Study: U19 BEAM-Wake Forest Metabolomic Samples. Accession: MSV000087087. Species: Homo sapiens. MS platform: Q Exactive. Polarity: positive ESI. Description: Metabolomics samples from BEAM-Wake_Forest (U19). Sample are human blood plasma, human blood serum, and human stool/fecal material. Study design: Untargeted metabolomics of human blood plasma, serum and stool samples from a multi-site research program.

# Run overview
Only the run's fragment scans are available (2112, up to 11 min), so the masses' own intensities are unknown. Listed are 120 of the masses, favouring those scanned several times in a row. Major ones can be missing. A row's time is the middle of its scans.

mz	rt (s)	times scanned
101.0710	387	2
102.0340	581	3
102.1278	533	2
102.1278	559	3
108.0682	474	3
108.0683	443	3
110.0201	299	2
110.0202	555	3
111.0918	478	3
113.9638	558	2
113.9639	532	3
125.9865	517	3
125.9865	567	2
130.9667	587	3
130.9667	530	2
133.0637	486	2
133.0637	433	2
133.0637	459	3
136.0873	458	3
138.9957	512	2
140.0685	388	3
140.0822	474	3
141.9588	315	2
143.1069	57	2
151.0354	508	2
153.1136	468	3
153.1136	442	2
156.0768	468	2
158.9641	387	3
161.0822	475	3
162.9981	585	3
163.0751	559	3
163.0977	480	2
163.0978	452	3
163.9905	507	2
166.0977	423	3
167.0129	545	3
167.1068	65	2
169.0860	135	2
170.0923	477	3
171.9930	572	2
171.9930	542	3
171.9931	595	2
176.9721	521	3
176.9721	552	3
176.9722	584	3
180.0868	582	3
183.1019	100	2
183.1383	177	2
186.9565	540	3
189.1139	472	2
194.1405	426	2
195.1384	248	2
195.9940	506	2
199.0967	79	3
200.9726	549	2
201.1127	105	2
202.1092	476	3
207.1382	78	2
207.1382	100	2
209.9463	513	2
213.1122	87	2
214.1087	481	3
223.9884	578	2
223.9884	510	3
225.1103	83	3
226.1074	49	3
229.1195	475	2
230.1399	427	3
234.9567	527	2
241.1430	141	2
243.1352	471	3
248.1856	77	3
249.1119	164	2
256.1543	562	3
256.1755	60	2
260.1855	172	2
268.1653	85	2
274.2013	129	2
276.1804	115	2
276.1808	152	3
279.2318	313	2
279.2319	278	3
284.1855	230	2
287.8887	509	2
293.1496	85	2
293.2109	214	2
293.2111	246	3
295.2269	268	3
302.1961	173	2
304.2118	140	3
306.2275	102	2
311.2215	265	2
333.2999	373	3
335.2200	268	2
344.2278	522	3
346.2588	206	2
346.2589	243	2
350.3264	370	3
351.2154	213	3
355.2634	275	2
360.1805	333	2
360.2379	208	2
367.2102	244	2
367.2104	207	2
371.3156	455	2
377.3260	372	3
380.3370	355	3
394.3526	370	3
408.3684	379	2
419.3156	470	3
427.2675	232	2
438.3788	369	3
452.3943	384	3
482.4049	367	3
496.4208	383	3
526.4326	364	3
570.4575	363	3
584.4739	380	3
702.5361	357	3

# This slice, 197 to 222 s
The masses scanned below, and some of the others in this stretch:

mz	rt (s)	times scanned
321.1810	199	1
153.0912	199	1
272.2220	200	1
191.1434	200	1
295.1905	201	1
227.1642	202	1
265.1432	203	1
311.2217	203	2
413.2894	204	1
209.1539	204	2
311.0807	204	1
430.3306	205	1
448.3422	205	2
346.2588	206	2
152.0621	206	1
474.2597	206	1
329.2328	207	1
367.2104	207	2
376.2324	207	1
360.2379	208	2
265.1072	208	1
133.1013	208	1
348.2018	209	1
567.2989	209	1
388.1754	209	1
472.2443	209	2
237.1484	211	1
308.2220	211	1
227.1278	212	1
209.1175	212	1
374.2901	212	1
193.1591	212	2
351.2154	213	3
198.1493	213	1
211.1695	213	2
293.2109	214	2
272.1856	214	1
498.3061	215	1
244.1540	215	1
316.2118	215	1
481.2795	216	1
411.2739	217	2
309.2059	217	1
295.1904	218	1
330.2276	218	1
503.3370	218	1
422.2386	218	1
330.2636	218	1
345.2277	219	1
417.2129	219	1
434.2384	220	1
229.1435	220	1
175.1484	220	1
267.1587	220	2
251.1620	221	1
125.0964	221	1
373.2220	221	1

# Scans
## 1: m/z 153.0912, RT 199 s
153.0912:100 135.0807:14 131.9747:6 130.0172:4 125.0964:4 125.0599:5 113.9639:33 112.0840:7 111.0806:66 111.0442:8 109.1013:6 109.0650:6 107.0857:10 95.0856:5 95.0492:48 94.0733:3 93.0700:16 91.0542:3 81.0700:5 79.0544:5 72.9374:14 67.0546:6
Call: Likely formula C9H12O2 ([M+H]+, ion C9H13O2+).
Annotated peaks:
- 67.0546 C5H7+
- 79.0544 C6H7+
- 81.0700 C6H9+
- 91.0542 C7H7+
- 93.0700 C7H9+
- 95.0492 C6H7O+
- 95.0856 C7H11+
- 107.0857 C8H11+
- 109.0650 C7H9O+
- 109.1013 C8H13+
- 111.0442 C6H7O2+
- 111.0806 C7H11O+
- 125.0599 C7H9O2+
- 125.0964 C8H13O+
- 135.0807 C9H11O+
- 153.0912 C9H13O2+ precursor

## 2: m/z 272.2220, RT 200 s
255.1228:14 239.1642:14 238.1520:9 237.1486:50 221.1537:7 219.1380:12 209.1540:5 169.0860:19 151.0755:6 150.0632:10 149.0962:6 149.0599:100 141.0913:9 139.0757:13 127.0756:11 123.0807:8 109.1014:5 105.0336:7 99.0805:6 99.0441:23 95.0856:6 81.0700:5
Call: Ion formula probably C15H30NO3+.

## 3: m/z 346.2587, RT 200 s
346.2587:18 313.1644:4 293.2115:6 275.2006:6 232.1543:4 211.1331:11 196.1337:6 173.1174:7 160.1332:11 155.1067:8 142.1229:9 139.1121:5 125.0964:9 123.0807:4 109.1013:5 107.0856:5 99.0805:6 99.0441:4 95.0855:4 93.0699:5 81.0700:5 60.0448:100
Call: Ion formula probably C18H36NO5+. A better scan would help confirm this.
Annotated peaks:
- 81.0700 C6H9+
- 93.0699 C7H9+
- 95.0855 C7H11+
- 99.0441 C5H7O2+
- 99.0805 C6H11O+
- 107.0856 C8H11+
- 109.1013 C8H13+
- 123.0807 C8H11O+
- 125.0964 C8H13O+
- 139.1121 C9H15O+
- 155.1067 C9H15O2+
- 160.1332 C8H18NO2+
- 173.1174 C9H17O3+
- 232.1543 C11H22NO4+
- 275.2006 C18H27O2+
- 293.2115 C18H29O3+
- 346.2587 C18H36NO5+ precursor

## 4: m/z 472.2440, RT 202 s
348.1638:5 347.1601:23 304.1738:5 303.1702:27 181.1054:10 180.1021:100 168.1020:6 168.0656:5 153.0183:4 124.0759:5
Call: Ranked ion formulas (unconfirmed): C25H34N3O6+ 0.51. The first would be C25H33N3O6 as [M+H]+. Under C25H34N3O6+: assigned ions: 347.1601 C18H23N2O5+, 303.1702 C17H23N2O3+, 180.1021 C10H14NO2+, 168.1020 C9H14NO2+, 168.0656 C8H10NO3+, 153.0183 C7H5O4+, 124.0759 C7H10NO+. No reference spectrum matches.

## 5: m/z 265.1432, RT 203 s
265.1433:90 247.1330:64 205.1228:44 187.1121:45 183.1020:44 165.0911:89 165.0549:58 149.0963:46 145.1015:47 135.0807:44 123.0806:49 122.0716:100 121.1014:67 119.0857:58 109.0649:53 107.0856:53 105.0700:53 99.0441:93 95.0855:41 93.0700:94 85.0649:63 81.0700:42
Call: Ion formula C15H21O4+; adduct and structure open.
Annotated peaks:
- 81.0700 C6H9+
- 85.0649 C5H9O+
- 93.0700 C7H9+
- 95.0855 C7H11+
- 99.0441 C5H7O2+
- 105.0700 C8H9+
- 107.0856 C8H11+
- 109.0649 C7H9O+
- 119.0857 C9H11+
- 121.1014 C9H13+
- 123.0806 C8H11O+
- 135.0807 C9H11O+
- 145.1015 C11H13+
- 149.0963 C10H13O+
- 165.0549 C9H9O3+
- 165.0911 C10H13O2+
- 183.1020 C10H15O3+
- 187.1121 C13H15O+
- 205.1228 C13H17O2+
- 247.1330 C15H19O3+
- 265.1433 C15H21O4+ precursor

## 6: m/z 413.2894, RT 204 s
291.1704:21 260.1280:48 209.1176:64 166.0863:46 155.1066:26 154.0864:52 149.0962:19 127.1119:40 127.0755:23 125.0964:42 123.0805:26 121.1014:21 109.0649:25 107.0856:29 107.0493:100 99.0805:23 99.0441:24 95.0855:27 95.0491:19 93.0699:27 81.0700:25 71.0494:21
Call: Ion formula probably C23H41O6+. Another ion of the same compound would help confirm this.
Annotated peaks:
- 71.0494 C4H7O+
- 81.0700 C6H9+
- 93.0699 C7H9+
- 95.0491 C6H7O+
- 95.0855 C7H11+
- 99.0441 C5H7O2+
- 99.0805 C6H11O+
- 107.0493 C7H7O+
- 107.0856 C8H11+
- 109.0649 C7H9O+
- 121.1014 C9H13+
- 123.0805 C8H11O+
- 125.0964 C8H13O+
- 127.0755 C7H11O2+
- 127.1119 C8H15O+
- 149.0962 C10H13O+
- 155.1066 C9H15O2+
- 209.1176 C12H17O3+

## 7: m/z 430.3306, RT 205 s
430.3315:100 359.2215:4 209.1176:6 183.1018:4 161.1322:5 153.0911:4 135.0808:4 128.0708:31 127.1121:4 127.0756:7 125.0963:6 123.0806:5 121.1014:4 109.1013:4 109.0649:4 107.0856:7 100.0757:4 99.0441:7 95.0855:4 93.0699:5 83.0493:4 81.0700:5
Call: Ion formula probably C27H44NO3+. A better scan would help confirm this.
Annotated peaks:
- 81.0700 C6H9+
- 83.0493 C5H7O+
- 93.0699 C7H9+
- 95.0855 C7H11+
- 99.0441 C5H7O2+
- 100.0757 C5H10NO+
- 107.0856 C8H11+
- 109.0649 C7H9O+
- 109.1013 C8H13+
- 121.1014 C9H13+
- 123.0806 C8H11O+
- 125.0963 C8H13O+
- 127.0756 C7H11O2+
- 127.1121 C8H15O+
- 128.0708 C6H10NO2+
- 135.0808 C9H11O+
- 153.0911 C9H13O2+
- 161.1322 C12H17+
- 183.1018 C10H15O3+
- 209.1176 C12H17O3+
- 430.3315 C27H44NO3+ precursor

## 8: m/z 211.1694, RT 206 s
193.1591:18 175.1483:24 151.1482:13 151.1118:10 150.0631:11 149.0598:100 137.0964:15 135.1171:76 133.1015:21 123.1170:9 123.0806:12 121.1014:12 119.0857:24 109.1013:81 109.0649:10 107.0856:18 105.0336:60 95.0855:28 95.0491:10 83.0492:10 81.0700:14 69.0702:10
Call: Likely formula C13H22O2 ([M+H]+, ion C13H23O2+).
Annotated peaks:
- 69.0702 C5H9+
- 81.0700 C6H9+
- 83.0492 C5H7O+
- 95.0491 C6H7O+
- 95.0855 C7H11+
- 107.0856 C8H11+
- 109.0649 C7H9O+
- 109.1013 C8H13+
- 121.1014 C9H13+
- 123.0806 C8H11O+
- 123.1170 C9H15+
- 133.1015 C10H13+
- 135.1171 C10H15+
- 137.0964 C9H13O+
- 151.1118 C10H15O+
- 151.1482 C11H19+
- 175.1483 C13H19+
- 193.1591 C13H21O+

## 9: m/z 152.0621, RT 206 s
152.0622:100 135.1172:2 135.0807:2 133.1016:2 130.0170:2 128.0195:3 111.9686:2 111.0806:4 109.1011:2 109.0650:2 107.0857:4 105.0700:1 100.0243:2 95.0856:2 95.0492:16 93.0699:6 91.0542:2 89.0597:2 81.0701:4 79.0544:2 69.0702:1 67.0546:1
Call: Low-mass fragments fit 89.0597 C4H9O2+. No confident formula. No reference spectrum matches.

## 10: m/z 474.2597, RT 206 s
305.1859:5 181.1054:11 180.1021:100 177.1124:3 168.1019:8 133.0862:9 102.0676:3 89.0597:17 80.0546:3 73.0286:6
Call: Low-mass fragments fit 133.0862 C6H13O3+, 89.0597 C4H9O2+, 73.0286 C3H5O2+. Commonly read as 89.0597 (polyethylene glycol unit), though other structures fit. Ranked ion formulas (unconfirmed): C25H36N3O6+ 0.50. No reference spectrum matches.

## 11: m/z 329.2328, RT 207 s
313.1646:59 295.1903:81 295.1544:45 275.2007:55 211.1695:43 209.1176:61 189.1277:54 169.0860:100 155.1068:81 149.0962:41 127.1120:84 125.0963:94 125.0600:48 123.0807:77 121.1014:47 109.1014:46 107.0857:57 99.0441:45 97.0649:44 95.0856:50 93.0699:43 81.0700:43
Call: Ion formula probably C18H33O5+.
Annotated peaks:
- 81.0700 C6H9+
- 93.0699 C7H9+
- 95.0856 C7H11+
- 97.0649 C6H9O+
- 99.0441 C5H7O2+
- 107.0857 C8H11+
- 109.1014 C8H13+
- 121.1014 C9H13+
- 123.0807 C8H11O+
- 125.0600 C7H9O2+
- 125.0963 C8H13O+
- 127.1120 C8H15O+
- 149.0962 C10H13O+
- 155.1068 C9H15O2+
- 169.0860 C9H13O3+
- 211.1695 C13H23O2+
- 275.2007 C18H27O2+
- 295.1903 C17H27O4+

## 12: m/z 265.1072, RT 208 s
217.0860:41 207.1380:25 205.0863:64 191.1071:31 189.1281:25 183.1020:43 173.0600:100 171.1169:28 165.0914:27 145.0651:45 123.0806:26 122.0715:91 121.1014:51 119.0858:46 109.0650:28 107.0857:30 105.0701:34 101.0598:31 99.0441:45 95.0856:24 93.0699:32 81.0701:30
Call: Mass differences fit C2H4O2 to 205.0863, C2H2O3 to 191.1071. Low-mass fragments fit 165.0914 C10H13O2+, 123.0806 C8H11O+, 122.0715 C6H8N3+, 121.1014 C9H13+, 119.0858 C9H11+, 109.0650 C7H9O+, 107.0857 C8H11+, 105.0701 C8H9+, 101.0598 C5H9O2+, 99.0441 C5H7O2+, 95.0856 C7H11+, 93.0699 C7H9+, 81.0701 C6H9+. No confident formula. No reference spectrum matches.

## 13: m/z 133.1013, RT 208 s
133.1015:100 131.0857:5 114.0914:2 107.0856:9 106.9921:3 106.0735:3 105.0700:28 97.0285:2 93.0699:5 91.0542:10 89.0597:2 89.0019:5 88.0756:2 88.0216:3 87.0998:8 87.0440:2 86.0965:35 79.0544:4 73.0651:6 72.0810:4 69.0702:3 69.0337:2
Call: Mass differences fit C2H4 to 105.0700, C3H6 to 91.0542. Low-mass fragments fit 131.0857 C10H11+, 107.0856 C8H11+, 105.0700 C8H9+, 93.0699 C7H9+, 91.0542 C7H7+, 79.0544 C6H7+. Commonly read as 91.0542 (benzyl or tropylium), though other structures fit. No confident formula. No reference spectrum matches.

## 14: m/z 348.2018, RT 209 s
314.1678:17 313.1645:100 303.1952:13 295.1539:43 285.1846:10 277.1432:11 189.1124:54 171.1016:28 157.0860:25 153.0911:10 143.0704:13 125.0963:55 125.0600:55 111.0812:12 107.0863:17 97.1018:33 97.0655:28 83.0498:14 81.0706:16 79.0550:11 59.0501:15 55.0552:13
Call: Likely formula C16H26O7 ([M+NH4]+, ion C16H30NO7+).
Candidates for C16H26O7 [M+NH4]+, with the chance of each:
- O=C(O)CCCCCCCC(=O)OC(=O)CCCCCC(=O)O (in silico): 11%
- not listed: 89%
Annotated peaks:
- 55.0552 C4H7+
- 59.0501 C3H7O+
- 79.0550 C6H7+
- 81.0706 C6H9+
- 83.0498 C5H7O+
- 97.0655 C6H9O+
- 97.1018 C7H13+
- 107.0863 C8H11+
- 111.0812 C7H11O+
- 125.0600 C7H9O2+
- 125.0963 C8H13O+
- 143.0704 C7H11O3+
- 153.0911 C9H13O2+
- 157.0860 C8H13O3+
- 171.1016 C9H15O3+
- 189.1124 C9H17O4+
- 277.1432 C16H21O4+
- 295.1539 C16H23O5+
- 313.1645 C16H25O6+

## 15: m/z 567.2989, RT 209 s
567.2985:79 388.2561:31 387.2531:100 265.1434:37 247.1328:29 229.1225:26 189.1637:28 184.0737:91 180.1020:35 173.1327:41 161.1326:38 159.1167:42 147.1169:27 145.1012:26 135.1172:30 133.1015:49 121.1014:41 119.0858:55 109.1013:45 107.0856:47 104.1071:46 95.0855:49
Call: Low-mass fragments fit 173.1327 C13H17+, 161.1326 C12H17+, 159.1167 C12H15+, 147.1169 C11H15+, 145.1012 C11H13+, 135.1172 C10H15+, 133.1015 C10H13+, 121.1014 C9H13+, 119.0858 C9H11+, 109.1013 C8H13+, 107.0856 C8H11+, 104.1071 C5H14NO+, 95.0855 C7H11+. Commonly read as 104.1071 (choline), though other structures fit. No confident formula. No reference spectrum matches.

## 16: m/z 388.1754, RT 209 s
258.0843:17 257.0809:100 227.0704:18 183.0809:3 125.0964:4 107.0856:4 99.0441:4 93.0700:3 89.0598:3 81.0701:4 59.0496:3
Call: Likely formula C21H22O6 ([M+NH4]+, ion C21H26NO6+).
Annotated peaks:
- 125.0964 C8H13O+
- 227.0704 C14H11O3+
- 257.0809 C15H13O4+

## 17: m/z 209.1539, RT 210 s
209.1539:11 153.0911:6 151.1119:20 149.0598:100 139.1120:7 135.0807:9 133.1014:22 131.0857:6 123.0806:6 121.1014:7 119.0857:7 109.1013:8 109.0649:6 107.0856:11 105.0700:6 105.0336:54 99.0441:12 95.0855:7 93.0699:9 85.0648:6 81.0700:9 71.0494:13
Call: Likely formula C13H20O2 ([M+H]+, ion C13H21O2+).
Candidates for C13H20O2 [M+H]+, with the chance of each:
- CC(=O)C=CC12OC1(C)CCCC2(C)C: 13%
- CC1=CC(=O)CC(C)(C)C1C=CC(C)O: 6%
- not listed: 81%
Annotated peaks:
- 71.0494 C4H7O+
- 81.0700 C6H9+
- 85.0648 C5H9O+
- 93.0699 C7H9+
- 95.0855 C7H11+
- 99.0441 C5H7O2+
- 105.0336 C7H5O+
- 105.0700 C8H9+
- 107.0856 C8H11+
- 109.0649 C7H9O+
- 109.1013 C8H13+
- 119.0857 C9H11+
- 121.1014 C9H13+
- 123.0806 C8H11O+
- 131.0857 C10H11+
- 133.1014 C10H13+
- 135.0807 C9H11O+
- 139.1120 C9H15O+
- 151.1119 C10H15O+
- 153.0911 C9H13O2+
- 209.1539 C13H21O2+ precursor

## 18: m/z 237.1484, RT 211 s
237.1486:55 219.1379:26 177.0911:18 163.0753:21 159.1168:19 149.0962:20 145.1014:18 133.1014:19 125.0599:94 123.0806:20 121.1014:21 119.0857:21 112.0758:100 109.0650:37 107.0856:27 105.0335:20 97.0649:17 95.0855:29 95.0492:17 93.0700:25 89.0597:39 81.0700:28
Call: Likely formula C14H20O3 ([M+H]+, ion C14H21O3+).
Annotated peaks:
- 81.0700 C6H9+
- 93.0700 C7H9+
- 95.0492 C6H7O+
- 95.0855 C7H11+
- 97.0649 C6H9O+
- 105.0335 C7H5O+
- 107.0856 C8H11+
- 109.0650 C7H9O+
- 119.0857 C9H11+
- 121.1014 C9H13+
- 123.0806 C8H11O+
- 125.0599 C7H9O2+
- 133.1014 C10H13+
- 145.1014 C11H13+
- 149.0962 C10H13O+
- 159.1168 C12H15+
- 163.0753 C10H11O2+
- 177.0911 C11H13O2+
- 219.1379 C14H19O2+
- 237.1486 C14H21O3+ precursor

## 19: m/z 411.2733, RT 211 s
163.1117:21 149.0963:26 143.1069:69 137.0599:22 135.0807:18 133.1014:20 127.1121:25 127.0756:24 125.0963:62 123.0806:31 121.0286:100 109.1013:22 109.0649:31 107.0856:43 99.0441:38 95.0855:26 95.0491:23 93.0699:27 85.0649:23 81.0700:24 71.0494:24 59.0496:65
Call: Likely formula C23H38O6 ([M+H]+, ion C23H39O6+).
Annotated peaks:
- 59.0496 C3H7O+
- 71.0494 C4H7O+
- 81.0700 C6H9+
- 85.0649 C5H9O+
- 93.0699 C7H9+
- 95.0491 C6H7O+
- 95.0855 C7H11+
- 99.0441 C5H7O2+
- 107.0856 C8H11+
- 109.0649 C7H9O+
- 109.1013 C8H13+
- 121.0286 C7H5O2+
- 123.0806 C8H11O+
- 125.0963 C8H13O+
- 127.0756 C7H11O2+
- 127.1121 C8H15O+
- 133.1014 C10H13+
- 135.0807 C9H11O+
- 137.0599 C8H9O2+
- 143.1069 C8H15O2+
- 149.0963 C10H13O+
- 163.1117 C11H15O+

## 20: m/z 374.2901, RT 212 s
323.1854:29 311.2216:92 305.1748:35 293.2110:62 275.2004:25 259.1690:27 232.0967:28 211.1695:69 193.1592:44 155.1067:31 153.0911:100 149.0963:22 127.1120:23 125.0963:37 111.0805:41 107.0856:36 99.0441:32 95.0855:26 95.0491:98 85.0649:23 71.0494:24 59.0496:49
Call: Likely formula C20H36O5 ([M+NH4]+, ion C20H40NO5+).
Annotated peaks:
- 59.0496 C3H7O+
- 71.0494 C4H7O+
- 85.0649 C5H9O+
- 95.0491 C6H7O+
- 95.0855 C7H11+
- 99.0441 C5H7O2+
- 107.0856 C8H11+
- 111.0805 C7H11O+
- 125.0963 C8H13O+
- 127.1120 C8H15O+
- 149.0963 C10H13O+
- 153.0911 C9H13O2+
- 155.1067 C9H15O2+
- 193.1592 C13H21O+
- 211.1695 C13H23O2+
- 275.2004 C18H27O2+
- 293.2110 C18H29O3+
- 311.2216 C18H31O4+

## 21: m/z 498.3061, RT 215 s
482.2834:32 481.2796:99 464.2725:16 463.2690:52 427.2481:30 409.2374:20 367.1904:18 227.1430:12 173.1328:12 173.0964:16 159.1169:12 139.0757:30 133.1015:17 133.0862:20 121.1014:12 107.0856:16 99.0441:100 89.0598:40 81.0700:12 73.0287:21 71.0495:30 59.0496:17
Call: Likely formula C26H40O8 ([M+NH4]+, ion C26H44NO8+).
Annotated peaks:
- 59.0496 C3H7O+
- 71.0495 C4H7O+
- 73.0287 C3H5O2+
- 81.0700 C6H9+
- 89.0598 C4H9O2+
- 99.0441 C5H7O2+
- 107.0856 C8H11+
- 121.1014 C9H13+
- 133.0862 C6H13O3+
- 133.1015 C10H13+
- 139.0757 C8H11O2+
- 159.1169 C12H15+
- 173.0964 C12H13O+
- 173.1328 C13H17+
- 227.1430 C16H19O+
- 367.1904 C23H27O4+
- 409.2374 C26H33O4+
- 427.2481 C26H35O5+
- 463.2690 C26H39O7+
- 481.2796 C26H41O8+

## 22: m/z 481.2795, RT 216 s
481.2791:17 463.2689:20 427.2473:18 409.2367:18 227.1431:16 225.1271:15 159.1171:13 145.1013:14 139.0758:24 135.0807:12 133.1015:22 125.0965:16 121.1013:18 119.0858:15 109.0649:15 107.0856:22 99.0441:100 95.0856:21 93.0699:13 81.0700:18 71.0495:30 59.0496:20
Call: Elutes with scan 21, and the two masses fit one molecule, C26H40O8, as [M+NH4]+ there and [M+H]+ here. The ion is then C26H41O8+.
Annotated peaks:
- 59.0496 C3H7O+
- 71.0495 C4H7O+
- 81.0700 C6H9+
- 93.0699 C7H9+
- 95.0856 C7H11+
- 99.0441 C5H7O2+
- 107.0856 C8H11+
- 109.0649 C7H9O+
- 119.0858 C9H11+
- 121.1013 C9H13+
- 125.0965 C8H13O+
- 133.1015 C10H13+
- 135.0807 C9H11O+
- 139.0758 C8H11O2+
- 145.1013 C11H13+
- 159.1171 C12H15+
- 225.1271 C16H17O+
- 227.1431 C16H19O+
- 409.2367 C26H33O4+
- 427.2473 C26H35O5+
- 463.2689 C26H39O7+
- 481.2791 C26H41O8+ precursor

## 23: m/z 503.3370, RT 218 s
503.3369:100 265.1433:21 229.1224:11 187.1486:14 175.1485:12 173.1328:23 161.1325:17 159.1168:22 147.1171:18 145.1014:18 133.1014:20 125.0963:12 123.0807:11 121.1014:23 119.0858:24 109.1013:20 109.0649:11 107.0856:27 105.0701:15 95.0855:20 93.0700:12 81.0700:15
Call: Ion formula C30H47O6+; adduct and structure open.
Annotated peaks:
- 81.0700 C6H9+
- 93.0700 C7H9+
- 95.0855 C7H11+
- 105.0701 C8H9+
- 107.0856 C8H11+
- 109.0649 C7H9O+
- 109.1013 C8H13+
- 119.0858 C9H11+
- 121.1014 C9H13+
- 123.0807 C8H11O+
- 125.0963 C8H13O+
- 133.1014 C10H13+
- 145.1014 C11H13+
- 147.1171 C11H15+
- 159.1168 C12H15+
- 161.1325 C12H17+
- 173.1328 C13H17+
- 175.1485 C13H19+
- 187.1486 C14H19+
- 229.1224 C15H17O2+
- 265.1433 C15H21O4+
- 503.3369 C30H47O6+ precursor

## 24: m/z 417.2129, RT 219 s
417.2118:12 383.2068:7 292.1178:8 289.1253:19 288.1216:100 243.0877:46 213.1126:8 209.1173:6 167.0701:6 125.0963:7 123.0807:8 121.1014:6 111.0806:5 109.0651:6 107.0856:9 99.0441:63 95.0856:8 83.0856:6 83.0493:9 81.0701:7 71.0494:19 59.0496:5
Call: Low-mass fragments fit 125.0963 C8H13O+, 123.0807 C8H11O+, 121.1014 C9H13+, 111.0806 C7H11O+, 109.0651 C7H9O+, 107.0856 C8H11+, 99.0441 C5H7O2+, 95.0856 C7H11+, 83.0856 C6H11+, 83.0493 C5H7O+, 81.0701 C6H9+, 71.0494 C4H7O+. Ranked ion formulas (unconfirmed): C21H29N4O5+ 0.40. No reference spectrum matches.

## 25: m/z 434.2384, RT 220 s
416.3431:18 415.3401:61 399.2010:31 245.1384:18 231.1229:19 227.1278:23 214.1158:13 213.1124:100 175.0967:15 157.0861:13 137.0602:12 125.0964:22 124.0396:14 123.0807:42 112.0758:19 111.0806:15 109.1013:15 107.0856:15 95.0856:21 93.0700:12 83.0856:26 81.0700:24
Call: Likely formula C20H32O9 ([M+NH4]+, ion C20H36NO9+).
Annotated peaks:
- 81.0700 C6H9+
- 83.0856 C6H11+
- 93.0700 C7H9+
- 95.0856 C7H11+
- 107.0856 C8H11+
- 109.1013 C8H13+
- 111.0806 C7H11O+
- 123.0807 C8H11O+
- 125.0964 C8H13O+
- 137.0602 C8H9O2+
- 157.0861 C8H13O3+
- 175.0967 C8H15O4+
- 213.1124 C11H17O4+
- 227.1278 C12H19O4+
- 231.1229 C11H19O5+
- 245.1384 C12H21O5+
- 399.2010 C20H31O8+

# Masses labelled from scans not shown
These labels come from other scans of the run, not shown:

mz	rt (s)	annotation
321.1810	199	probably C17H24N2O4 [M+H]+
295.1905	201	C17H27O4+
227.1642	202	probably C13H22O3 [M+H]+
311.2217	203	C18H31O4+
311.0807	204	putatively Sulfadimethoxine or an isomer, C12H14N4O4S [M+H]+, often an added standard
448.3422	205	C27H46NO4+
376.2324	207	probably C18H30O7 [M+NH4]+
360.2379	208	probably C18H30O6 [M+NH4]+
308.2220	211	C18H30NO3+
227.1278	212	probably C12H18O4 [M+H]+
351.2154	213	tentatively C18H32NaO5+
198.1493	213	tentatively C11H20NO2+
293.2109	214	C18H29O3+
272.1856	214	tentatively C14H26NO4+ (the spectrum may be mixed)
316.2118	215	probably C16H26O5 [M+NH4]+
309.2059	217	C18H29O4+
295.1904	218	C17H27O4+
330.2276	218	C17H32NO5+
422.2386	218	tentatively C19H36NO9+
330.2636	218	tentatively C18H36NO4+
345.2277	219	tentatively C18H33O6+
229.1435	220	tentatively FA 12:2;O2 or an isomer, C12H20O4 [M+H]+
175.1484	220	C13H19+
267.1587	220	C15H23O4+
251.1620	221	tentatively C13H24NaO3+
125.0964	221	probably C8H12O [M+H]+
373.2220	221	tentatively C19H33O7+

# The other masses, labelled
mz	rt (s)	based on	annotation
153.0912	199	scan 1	probably C9H12O2 [M+H]+
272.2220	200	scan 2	tentatively C15H30NO3+
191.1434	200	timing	probably [M+H-2H2O]+ of the molecule that gives 227.1642 (C13H22O3)
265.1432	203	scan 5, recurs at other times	C15H21O4+ (perhaps background, or a peak's tail)
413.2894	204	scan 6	tentatively C23H41O6+
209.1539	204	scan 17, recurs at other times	probably C13H20O2 [M+H]+ (perhaps background, or a peak's tail)
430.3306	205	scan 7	tentatively C27H44NO3+
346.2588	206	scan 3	tentatively C18H36NO5+
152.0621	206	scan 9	unlabelled
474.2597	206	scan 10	unlabelled
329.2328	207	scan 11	tentatively C18H33O5+
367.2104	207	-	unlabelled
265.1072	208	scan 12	unlabelled
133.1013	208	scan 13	unlabelled
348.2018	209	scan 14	probably C16H26O7 [M+NH4]+
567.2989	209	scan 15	unlabelled
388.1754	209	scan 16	probably C21H22O6 [M+NH4]+
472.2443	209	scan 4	unlabelled
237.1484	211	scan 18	probably C14H20O3 [M+H]+
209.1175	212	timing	probably [M+H-H2O]+ of the molecule that gives 227.1278 (C12H18O4)
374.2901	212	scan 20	probably C20H36O5 [M+NH4]+
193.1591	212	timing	probably [M+H-H2O]+ of the molecule that gives 211.1695 (C13H22O2)
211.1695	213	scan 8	probably C13H22O2 [M+H]+
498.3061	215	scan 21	probably C26H40O8 [M+NH4]+
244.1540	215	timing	probably [M+NH4]+ of the molecule that gives 227.1278 (C12H18O4)
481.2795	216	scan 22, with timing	probably [M+H]+ of the molecule that gives 498.3061 (C26H40O8)
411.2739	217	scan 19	probably C23H38O6 [M+H]+
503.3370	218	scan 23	C30H47O6+
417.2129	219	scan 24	unlabelled
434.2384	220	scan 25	probably C20H32O9 [M+NH4]+

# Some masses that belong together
- At 202 s, 2 masses probably come from one molecule, C13H22O3: 227.1642 [M+H]+ and 191.1434 [M+H-2H2O]+.
- At 212 s, 3 masses probably come from one molecule, C12H18O4: 227.1278 [M+H]+, 244.1540 [M+NH4]+ and 209.1175 [M+H-H2O]+.
- At 213 s, 2 masses probably come from one molecule, C13H22O2: 211.1695 [M+H]+ and 193.1591 [M+H-H2O]+.
- At 215 s, 2 masses probably come from one molecule, C26H40O8: 498.3061 [M+NH4]+ and 481.2795 [M+H]+.